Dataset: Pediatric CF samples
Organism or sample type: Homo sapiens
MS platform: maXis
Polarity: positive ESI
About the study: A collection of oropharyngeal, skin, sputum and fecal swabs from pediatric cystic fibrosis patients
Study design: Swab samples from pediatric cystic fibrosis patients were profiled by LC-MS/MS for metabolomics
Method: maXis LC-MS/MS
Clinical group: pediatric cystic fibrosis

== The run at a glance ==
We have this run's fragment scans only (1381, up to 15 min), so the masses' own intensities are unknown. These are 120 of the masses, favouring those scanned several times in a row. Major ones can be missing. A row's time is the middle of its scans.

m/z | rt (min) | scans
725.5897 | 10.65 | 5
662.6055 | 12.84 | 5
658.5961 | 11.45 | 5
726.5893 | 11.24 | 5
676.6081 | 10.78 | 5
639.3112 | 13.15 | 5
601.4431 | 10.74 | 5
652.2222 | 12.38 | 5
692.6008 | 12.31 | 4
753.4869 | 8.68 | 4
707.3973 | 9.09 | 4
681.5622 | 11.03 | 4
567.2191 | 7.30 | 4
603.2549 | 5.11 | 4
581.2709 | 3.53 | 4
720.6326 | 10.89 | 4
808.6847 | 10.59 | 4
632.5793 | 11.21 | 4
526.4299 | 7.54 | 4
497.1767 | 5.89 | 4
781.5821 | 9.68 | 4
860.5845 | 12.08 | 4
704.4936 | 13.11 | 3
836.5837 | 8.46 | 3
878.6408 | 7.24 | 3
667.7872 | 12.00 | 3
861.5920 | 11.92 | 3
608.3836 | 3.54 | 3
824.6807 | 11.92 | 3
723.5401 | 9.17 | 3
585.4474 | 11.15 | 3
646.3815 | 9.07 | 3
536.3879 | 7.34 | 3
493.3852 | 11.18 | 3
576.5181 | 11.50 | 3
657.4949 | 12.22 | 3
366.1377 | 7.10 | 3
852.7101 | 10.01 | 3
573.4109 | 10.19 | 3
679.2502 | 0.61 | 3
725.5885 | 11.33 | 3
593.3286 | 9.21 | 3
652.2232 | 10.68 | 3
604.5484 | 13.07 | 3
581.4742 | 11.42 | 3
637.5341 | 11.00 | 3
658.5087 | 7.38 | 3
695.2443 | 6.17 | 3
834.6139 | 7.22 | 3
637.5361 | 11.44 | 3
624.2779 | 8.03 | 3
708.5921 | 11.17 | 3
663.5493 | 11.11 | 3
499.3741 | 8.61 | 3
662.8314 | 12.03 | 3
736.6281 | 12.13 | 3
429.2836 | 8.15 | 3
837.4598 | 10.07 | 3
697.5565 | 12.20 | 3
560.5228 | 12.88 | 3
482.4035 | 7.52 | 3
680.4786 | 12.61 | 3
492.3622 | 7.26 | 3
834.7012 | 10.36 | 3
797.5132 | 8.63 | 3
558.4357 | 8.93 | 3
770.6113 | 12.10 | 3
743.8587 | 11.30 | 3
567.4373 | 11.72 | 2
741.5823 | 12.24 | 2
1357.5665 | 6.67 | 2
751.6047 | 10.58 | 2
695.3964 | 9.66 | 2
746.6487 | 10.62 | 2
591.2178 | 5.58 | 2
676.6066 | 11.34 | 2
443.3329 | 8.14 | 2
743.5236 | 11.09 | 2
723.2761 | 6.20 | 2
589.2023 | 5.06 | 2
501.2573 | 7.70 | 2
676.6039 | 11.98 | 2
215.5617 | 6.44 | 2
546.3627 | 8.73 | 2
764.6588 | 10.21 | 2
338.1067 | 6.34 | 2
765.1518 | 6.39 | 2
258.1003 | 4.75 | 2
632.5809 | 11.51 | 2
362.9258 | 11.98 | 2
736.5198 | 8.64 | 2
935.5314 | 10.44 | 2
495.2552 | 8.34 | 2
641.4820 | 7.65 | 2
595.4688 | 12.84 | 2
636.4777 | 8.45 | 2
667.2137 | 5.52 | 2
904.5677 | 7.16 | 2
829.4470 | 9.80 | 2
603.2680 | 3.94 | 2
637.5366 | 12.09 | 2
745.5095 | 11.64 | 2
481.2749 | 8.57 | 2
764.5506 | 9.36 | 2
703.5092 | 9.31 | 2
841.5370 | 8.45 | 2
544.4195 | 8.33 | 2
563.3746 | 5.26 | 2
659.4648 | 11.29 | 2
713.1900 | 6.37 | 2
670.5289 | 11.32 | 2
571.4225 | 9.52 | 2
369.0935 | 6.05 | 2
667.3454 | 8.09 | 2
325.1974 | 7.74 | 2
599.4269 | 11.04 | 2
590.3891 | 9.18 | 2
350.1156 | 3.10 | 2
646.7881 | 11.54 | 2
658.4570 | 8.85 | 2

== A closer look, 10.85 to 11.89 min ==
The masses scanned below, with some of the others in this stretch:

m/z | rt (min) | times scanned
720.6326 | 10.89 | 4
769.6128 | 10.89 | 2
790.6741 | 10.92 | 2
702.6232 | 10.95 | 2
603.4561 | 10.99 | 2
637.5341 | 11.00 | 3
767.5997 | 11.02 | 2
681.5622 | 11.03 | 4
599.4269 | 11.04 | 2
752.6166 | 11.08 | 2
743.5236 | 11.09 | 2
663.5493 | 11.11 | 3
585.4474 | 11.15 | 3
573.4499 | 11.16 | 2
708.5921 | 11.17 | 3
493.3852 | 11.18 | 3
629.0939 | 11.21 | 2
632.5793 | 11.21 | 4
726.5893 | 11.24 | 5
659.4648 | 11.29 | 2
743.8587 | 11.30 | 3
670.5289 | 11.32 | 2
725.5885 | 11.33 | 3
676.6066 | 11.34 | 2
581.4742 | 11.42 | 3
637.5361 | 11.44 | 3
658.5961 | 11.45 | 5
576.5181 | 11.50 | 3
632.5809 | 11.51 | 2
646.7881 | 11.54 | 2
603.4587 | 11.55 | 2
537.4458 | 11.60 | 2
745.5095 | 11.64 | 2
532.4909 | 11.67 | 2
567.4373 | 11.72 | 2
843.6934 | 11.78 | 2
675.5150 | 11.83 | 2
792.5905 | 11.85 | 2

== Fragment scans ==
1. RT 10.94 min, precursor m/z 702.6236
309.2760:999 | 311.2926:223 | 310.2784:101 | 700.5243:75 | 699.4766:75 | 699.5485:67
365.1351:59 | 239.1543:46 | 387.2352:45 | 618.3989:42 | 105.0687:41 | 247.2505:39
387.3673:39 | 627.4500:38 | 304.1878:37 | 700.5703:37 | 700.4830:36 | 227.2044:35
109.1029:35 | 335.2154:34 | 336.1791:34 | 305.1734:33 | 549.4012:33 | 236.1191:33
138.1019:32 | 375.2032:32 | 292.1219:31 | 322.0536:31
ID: Ion formula probably C41H84NO7+. This ion alone may not settle the call.

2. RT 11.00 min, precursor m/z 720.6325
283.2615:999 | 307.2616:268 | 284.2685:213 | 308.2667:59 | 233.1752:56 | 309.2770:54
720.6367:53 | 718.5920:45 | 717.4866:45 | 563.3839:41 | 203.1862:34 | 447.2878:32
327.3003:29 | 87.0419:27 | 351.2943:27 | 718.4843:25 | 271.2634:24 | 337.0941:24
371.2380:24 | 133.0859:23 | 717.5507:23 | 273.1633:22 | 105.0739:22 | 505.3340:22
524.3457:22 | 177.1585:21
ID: [M+NH4]+ of C41H82O8; a weak lead is CCCCCCCCCCCCCCCC(=O)OCCOCCOCCOCCOCCOCCOCCCCCCCCCCCCC or something close to it.
Annotated peaks: 233.1752 = C12H25O4+; 283.2615 = C18H35O2+; 307.2616 = C20H35O2+; 309.2770 = C20H37O2+; 720.6367 = precursor

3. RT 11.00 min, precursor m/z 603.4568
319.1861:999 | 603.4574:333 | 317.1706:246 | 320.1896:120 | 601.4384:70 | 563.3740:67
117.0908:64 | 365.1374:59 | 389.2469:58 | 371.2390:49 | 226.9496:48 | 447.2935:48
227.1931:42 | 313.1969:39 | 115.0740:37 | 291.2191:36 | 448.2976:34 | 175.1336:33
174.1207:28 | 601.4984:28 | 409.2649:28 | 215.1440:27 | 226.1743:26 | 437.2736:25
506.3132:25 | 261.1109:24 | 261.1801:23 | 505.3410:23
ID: Ion formula probably C35H64NaO6+.
Annotated peaks: 117.0908 = C6H13O2+; 317.1706 = C17H26NaO4+; 319.1861 = C17H28NaO4+; 371.2390 = C18H36NaO6+; 603.4574 = precursor
Ranked candidates for C35H64O6 [M+Na]+: 0.10 Giganin, CCCCCCCCCCCCCCC(O)C(O)CCC=CCCC(O)CCCCCC(O)CC1=CC(C)OC1=O; 0.05 Murisolin, CCCCCCCCCCCCC(O)C1CCC(C(O)CCCCCCCCCCC(O)CC2=CC(C)OC2=O)O1; 0.04 CCCCCCCCCCCCCCC(O)C1CC(O)C(CCCCCCCCCC(O)CC2=CC(C)OC2=O)O1; 0.04 Corossoline, CCCCCCCCCCCCC(O)C1CCC(C(O)CCCCC(O)CCCCCCCC2=CC(C)OC2=O)O1; 0.03 Longifolicin, CCCCCCCCCCCCCCC(O)C1CCC(C(O)CCC(O)CCCCCCCC2=CC(C)OC2=O)O1; 0.74 not listed

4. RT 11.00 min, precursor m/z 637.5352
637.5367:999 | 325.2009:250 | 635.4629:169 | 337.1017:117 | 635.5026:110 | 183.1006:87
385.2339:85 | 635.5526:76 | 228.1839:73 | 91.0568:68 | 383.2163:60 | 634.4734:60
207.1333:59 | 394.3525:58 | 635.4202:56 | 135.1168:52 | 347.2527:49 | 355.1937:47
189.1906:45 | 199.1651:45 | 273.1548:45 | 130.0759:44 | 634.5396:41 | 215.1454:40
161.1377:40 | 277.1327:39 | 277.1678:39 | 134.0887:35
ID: Ion formula probably C39H73O6+. This scan alone may not settle the call.

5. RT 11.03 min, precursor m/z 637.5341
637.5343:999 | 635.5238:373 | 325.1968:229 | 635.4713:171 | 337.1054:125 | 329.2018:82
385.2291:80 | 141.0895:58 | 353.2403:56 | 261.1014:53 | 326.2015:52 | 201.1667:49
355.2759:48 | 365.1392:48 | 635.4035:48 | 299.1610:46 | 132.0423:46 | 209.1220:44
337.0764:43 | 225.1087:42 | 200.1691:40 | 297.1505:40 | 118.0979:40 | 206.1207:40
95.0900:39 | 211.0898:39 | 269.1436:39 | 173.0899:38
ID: Ion formula probably C37H74NaO6+. This ion alone may not settle the call.

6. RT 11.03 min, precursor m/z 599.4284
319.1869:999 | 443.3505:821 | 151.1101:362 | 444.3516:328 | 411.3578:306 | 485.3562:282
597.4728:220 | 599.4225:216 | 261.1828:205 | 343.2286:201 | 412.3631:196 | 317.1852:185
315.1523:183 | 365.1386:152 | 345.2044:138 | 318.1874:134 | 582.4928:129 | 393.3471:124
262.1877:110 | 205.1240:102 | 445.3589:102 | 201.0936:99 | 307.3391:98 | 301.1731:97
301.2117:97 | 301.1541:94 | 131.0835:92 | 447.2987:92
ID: No formula scored well. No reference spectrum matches.

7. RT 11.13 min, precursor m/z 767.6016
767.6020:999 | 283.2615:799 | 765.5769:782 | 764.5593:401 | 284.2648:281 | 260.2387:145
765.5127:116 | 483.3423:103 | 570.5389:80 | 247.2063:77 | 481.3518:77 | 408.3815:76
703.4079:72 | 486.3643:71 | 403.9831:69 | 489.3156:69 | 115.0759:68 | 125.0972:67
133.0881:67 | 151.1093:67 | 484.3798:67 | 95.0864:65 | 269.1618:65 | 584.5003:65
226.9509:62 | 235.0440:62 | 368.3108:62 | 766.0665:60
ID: Ion formula probably C45H83O9+.

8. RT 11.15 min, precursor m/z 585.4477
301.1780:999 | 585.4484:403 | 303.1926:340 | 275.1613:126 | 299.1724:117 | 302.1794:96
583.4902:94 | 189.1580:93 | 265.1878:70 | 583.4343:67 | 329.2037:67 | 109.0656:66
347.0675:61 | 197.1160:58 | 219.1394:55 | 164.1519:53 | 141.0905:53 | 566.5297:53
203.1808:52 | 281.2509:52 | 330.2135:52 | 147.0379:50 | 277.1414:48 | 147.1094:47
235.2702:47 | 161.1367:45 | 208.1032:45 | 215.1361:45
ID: Ion formula probably C37H61O5+. This scan alone may not settle the call.
Annotated peaks: 141.0905 = C8H13O2+; 197.1160 = C11H17O3+; 277.1414 = C16H21O4+; 301.1780 = C19H25O3+; 585.4484 = precursor

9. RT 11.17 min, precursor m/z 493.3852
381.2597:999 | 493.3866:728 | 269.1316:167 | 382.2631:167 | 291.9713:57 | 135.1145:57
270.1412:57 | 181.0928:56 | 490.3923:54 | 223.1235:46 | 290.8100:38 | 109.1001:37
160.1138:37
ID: Likely formula C28H54O5 ([M+Na]+, ion C28H54NaO5+). This scan alone may not settle the call.
Annotated peaks: 381.2597 = C20H38NaO5+; 493.3866 = precursor

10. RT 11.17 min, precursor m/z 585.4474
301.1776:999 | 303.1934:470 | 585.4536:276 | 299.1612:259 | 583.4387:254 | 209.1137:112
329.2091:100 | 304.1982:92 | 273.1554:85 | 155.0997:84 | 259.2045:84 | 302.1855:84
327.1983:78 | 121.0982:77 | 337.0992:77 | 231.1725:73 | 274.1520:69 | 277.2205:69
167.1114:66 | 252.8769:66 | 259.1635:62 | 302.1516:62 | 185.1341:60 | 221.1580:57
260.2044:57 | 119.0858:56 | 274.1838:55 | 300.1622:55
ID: Ion formula probably C37H61O5+. This scan alone may not settle the call.
Annotated peaks: 119.0858 = C9H11+; 231.1725 = C16H23O+; 259.2045 = C18H27O+; 301.1776 = C19H25O3+; 303.1934 = C19H27O3+; 329.2091 = C21H29O3+; 585.4536 = precursor

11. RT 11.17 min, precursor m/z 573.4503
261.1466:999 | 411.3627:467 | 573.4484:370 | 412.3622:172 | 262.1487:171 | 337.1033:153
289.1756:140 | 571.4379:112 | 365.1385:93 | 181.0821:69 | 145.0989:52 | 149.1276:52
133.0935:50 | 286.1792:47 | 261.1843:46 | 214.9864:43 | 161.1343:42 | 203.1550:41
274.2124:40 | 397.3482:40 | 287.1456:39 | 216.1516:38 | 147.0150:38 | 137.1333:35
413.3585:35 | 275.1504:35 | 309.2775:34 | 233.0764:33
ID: Composition C36H61O5+; not identified further. This scan alone may not settle the call.
Annotated peaks: 261.1466 = C16H21O3+; 261.1843 = C17H25O2+; 411.3627 = C29H47O+; 573.4484 = precursor

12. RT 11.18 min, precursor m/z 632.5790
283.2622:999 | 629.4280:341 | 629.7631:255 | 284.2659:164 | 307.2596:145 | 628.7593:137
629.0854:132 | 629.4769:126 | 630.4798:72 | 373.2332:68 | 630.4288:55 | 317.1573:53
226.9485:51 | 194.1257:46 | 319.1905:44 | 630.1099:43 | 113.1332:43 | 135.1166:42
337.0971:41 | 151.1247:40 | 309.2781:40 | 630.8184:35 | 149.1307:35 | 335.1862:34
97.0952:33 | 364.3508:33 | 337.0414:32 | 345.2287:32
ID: Ion formula probably C37H78NO6+. Some main peaks are unassigned, so the spectrum may be mixed.

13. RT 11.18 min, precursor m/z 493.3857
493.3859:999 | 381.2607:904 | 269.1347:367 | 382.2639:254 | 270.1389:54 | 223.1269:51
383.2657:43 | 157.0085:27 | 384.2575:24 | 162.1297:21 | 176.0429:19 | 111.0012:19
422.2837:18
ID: Likely formula C28H54O5 ([M+Na]+, ion C28H54NaO5+). This scan alone may not settle the call.
Annotated peaks: 269.1347 = C12H22NaO5+; 381.2607 = C20H38NaO5+; 493.3859 = precursor

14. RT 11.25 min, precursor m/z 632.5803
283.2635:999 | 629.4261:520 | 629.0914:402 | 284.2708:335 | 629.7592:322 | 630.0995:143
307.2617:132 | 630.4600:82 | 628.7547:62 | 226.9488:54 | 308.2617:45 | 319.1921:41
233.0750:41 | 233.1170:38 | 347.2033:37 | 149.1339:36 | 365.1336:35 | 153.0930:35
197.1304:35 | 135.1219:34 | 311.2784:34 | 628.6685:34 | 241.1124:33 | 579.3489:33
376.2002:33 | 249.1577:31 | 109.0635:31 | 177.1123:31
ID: Ion formula probably C37H78NO6+.
Annotated peaks: 283.2635 = C18H35O2+; 307.2617 = C20H35O2+
Ranked candidates for C37H74O6 [M+NH4]+: 0.49 CCCCCCCCCCCCCCCC(=O)OCCOCCOCCOCCOCCCCCCCCCCCCC; 0.51 not listed

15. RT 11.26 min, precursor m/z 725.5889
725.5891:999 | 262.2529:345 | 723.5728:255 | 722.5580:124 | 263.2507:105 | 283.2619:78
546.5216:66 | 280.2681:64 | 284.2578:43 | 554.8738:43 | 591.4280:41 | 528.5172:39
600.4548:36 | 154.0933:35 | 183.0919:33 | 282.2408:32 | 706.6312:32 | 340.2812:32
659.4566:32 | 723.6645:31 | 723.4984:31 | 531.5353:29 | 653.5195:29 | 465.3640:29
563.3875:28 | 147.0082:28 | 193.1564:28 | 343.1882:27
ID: Ion formula probably C41H82NaO8+. This ion alone may not settle the call.

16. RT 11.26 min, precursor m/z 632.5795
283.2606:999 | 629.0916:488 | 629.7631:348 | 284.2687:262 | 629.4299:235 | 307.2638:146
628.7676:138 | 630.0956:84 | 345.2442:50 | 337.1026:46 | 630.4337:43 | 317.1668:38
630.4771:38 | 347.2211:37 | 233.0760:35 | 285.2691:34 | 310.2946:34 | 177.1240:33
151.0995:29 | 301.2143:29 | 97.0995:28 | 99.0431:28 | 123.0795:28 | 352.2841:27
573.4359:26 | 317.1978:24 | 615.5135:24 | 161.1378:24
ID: Ion formula probably C37H78NO6+.

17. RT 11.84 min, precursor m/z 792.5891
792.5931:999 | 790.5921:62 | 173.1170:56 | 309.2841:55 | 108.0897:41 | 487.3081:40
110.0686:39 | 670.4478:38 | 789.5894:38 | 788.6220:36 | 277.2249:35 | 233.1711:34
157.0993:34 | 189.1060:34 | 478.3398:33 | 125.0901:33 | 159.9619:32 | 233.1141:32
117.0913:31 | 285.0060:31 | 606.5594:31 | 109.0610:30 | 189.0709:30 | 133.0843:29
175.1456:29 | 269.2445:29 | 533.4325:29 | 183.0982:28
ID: Ion formula probably C44H83NNaO9+. This ion alone may not settle the call.

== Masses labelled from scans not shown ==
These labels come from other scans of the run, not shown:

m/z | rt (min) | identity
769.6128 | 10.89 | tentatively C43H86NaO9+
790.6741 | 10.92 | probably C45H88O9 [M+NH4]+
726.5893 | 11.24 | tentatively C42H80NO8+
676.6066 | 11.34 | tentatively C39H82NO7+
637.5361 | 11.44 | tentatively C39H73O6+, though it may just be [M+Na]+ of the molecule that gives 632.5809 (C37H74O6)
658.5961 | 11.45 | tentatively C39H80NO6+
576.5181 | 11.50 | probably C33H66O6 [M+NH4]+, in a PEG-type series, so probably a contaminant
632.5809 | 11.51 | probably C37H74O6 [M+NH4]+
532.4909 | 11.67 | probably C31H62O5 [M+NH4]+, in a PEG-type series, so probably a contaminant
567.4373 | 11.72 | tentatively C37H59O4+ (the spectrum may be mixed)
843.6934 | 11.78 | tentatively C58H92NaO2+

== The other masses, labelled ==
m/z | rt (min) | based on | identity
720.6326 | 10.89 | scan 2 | tentatively CCCCCCCCCCCCCCCC(=O)OCCOCCOCCOCCOCCOCCOCCCCCCCCCCCCC or an isomer, C41H82O8 [M+NH4]+, usually a lab contaminant
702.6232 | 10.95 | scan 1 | tentatively C41H84NO7+
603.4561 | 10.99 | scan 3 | tentatively C35H64NaO6+
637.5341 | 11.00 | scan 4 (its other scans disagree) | tentatively C39H73O6+
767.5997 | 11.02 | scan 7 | tentatively C45H83O9+
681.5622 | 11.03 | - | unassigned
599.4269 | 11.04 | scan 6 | unassigned
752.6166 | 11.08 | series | likely a PEG-type polymer or detergent, in a series with steps of C2H4O
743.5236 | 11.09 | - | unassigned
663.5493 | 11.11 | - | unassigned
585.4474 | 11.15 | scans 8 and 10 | tentatively C37H61O5+
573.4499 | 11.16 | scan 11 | probably C36H61O5+
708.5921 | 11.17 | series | likely a PEG-type polymer or detergent, in a series with steps of C2H4O
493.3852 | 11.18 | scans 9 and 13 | probably C28H54O5 [M+Na]+
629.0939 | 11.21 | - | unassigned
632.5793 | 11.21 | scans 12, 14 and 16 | tentatively C37H78NO6+ (the spectrum may be mixed)
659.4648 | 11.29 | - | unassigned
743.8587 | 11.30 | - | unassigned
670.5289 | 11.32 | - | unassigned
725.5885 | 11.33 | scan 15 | tentatively C41H82NaO8+
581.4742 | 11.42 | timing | probably [M+Na]+ of the molecule that gives 576.5181 (C33H66O6), in a PEG-type series, so probably a contaminant
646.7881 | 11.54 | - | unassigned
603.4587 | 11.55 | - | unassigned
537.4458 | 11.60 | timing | probably [M+Na]+ of the molecule that gives 532.4909 (C31H62O5), in a PEG-type series, so probably a contaminant
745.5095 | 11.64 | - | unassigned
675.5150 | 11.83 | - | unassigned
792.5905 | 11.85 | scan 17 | tentatively C44H83NNaO9+

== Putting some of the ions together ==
- At 11.50 min, 2 masses probably come from one molecule, C33H66O6, in a PEG-type series, so probably a contaminant: 576.5181 [M+NH4]+ and 581.4742 [M+Na]+.
- At 11.67 min, 2 masses probably come from one molecule, C31H62O5, in a PEG-type series, so probably a contaminant: 532.4909 [M+NH4]+ and 537.4458 [M+Na]+.